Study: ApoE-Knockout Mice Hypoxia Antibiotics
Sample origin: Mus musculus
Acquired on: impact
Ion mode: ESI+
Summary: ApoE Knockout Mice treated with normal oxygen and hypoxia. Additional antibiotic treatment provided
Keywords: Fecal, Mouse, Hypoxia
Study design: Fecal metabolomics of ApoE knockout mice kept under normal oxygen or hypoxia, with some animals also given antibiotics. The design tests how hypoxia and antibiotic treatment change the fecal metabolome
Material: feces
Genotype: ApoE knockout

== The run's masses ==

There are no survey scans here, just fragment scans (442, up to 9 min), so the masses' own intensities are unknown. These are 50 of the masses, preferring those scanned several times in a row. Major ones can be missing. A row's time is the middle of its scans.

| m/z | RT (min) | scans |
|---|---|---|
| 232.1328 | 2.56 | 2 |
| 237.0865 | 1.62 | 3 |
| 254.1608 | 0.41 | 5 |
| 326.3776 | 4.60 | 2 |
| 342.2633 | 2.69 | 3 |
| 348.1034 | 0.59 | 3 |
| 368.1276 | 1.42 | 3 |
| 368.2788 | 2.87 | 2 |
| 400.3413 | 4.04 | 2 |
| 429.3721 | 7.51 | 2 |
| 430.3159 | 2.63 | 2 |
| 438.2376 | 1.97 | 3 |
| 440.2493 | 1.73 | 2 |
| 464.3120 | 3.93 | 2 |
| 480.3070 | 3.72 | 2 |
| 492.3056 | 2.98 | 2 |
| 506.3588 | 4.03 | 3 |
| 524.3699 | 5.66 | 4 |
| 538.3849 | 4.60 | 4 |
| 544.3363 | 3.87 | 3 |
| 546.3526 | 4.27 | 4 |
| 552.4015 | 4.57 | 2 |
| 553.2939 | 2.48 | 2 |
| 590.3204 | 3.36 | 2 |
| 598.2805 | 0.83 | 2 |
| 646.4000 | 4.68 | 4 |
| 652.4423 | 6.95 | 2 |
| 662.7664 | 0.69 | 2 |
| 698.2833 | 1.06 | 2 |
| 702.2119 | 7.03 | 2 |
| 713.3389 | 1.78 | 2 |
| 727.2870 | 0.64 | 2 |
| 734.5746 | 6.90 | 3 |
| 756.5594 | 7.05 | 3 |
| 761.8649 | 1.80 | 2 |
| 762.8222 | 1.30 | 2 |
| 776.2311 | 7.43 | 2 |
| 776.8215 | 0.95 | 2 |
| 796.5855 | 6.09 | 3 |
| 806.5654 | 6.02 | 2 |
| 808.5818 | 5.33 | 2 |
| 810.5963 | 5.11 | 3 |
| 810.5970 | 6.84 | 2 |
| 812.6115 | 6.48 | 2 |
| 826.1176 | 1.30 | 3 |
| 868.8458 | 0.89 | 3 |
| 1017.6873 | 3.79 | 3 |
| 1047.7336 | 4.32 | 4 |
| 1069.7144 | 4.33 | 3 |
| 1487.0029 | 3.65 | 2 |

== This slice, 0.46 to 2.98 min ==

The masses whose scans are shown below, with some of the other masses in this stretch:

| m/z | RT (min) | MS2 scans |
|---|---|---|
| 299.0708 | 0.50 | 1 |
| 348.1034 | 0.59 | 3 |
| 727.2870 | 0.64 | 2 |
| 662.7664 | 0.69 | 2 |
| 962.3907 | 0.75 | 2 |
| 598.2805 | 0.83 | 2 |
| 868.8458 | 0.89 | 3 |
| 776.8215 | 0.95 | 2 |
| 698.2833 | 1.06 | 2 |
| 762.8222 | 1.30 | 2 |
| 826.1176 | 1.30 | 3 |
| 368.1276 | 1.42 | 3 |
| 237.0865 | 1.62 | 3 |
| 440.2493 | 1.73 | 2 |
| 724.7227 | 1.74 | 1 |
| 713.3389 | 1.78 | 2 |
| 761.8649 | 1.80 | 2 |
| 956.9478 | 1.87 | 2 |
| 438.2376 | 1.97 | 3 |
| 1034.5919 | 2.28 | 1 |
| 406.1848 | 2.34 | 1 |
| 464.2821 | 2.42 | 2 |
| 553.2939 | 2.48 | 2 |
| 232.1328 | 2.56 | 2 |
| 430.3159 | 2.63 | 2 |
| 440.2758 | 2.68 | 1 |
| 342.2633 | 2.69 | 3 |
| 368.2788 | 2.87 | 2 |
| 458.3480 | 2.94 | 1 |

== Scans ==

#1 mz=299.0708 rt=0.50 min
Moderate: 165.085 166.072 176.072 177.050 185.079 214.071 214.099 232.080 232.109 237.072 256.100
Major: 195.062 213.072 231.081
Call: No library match. Formula: undetermined.

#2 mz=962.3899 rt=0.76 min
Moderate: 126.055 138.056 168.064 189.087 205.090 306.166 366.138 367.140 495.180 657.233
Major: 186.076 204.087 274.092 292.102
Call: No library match. Formula: undetermined. By mass alone: 168.064 C8H10NO3+, 126.055 C6H8NO2+.

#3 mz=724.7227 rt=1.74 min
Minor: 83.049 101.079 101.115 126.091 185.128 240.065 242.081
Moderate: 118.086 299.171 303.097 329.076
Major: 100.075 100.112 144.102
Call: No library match. Formula: undetermined. By mass alone: 144.102 C7H14NO2+, 126.091 C7H12NO+, 118.086 C5H12NO2+, 100.112 C6H14N+, 100.075 C5H10NO+, 83.049 C5H7O+.

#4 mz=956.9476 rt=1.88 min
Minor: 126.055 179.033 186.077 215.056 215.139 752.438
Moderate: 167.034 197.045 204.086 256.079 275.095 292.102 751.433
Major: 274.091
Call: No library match. Formula: undetermined. By mass alone: 126.055 C6H8NO2+.

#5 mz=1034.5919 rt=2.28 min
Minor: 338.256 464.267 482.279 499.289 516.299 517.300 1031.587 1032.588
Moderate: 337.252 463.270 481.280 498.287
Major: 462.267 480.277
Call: Best ion formula, uncertain: C46H92N5O16S2+. This ion alone may not settle the call. Confidence 0.59.
Annotated peaks: 337.252: C24H33O+

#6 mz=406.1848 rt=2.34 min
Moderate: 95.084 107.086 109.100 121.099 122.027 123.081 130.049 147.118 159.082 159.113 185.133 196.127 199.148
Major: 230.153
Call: Best ion formula, uncertain: C21H28NO7+.

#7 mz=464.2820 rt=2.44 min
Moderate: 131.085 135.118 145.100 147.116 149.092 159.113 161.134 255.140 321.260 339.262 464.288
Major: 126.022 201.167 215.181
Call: Ion formula C26H42NO4S+; adduct and structure open. Confidence 0.99.
Annotated peaks: 126.022: C2H8NO3S+; 131.085: C10H11+; 145.100: C11H13+; 147.116: C11H15+; 161.134: C9H21S+; 201.167: C12H25S+; 215.181: C13H27S+; 255.140: C14H23O2S+; 321.260: C21H37S+

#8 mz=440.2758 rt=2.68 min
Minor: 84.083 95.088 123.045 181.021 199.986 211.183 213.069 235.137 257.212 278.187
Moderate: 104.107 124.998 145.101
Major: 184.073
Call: [M+H]+ of LPC 12:0, C20H42NO7P (rule-based lipid annotation). The spectrum gives chain length, not branching or attachment site.
Annotated peaks: 104.107: C5H14NO+; 145.101: C11H13+; 184.073: C5H15NO4P+; 278.187: C13H29NO3P+

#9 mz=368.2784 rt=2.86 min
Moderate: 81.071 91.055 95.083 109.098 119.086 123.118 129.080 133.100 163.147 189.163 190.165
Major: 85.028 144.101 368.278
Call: Ion formula C21H38NO4+; adduct and structure open. Confidence 1.00.
Annotated peaks: 85.028: C4H5O2+; 91.055: C7H7+; 119.086: C9H11+; 133.100: C10H13+; 144.101: C7H14NO2+; 163.147: C12H19+; 189.163: C14H21+; 368.278: precursor

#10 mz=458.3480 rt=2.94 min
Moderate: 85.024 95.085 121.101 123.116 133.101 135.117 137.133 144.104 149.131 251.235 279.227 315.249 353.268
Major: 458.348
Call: Ion formula C25H48NO6+; adduct and structure open. A better scan would help confirm this.

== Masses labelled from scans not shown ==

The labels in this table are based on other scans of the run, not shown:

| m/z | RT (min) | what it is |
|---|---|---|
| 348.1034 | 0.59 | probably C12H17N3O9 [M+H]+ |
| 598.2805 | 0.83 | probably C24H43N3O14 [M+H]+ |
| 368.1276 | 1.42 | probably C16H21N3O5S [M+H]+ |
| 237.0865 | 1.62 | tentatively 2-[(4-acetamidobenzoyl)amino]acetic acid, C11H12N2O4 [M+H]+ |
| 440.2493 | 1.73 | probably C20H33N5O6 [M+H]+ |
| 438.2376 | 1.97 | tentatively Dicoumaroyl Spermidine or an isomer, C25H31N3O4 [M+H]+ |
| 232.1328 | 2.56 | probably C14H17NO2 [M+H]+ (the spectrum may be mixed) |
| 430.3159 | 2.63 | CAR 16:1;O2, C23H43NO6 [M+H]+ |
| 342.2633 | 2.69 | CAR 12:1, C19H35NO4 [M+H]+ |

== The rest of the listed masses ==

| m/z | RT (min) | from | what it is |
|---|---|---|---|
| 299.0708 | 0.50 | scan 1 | unlabelled |
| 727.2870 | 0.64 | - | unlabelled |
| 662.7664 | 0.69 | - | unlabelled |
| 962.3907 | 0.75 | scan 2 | unlabelled |
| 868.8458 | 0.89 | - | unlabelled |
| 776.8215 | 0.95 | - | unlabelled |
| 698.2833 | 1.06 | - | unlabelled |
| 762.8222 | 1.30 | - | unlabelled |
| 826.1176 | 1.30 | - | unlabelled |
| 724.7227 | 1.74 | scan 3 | unlabelled |
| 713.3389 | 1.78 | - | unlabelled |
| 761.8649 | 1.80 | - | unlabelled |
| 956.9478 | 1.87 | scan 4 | unlabelled |
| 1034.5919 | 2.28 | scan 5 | tentatively C46H92N5O16S2+ |
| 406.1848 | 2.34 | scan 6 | tentatively C21H28NO7+ |
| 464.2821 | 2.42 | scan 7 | C26H42NO4S+ |
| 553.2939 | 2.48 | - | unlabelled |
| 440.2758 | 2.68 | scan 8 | LPC 12:0, C20H42NO7P [M+H]+ |
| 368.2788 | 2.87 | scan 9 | C21H38NO4+ |
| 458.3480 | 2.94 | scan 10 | probably C25H48NO6+ |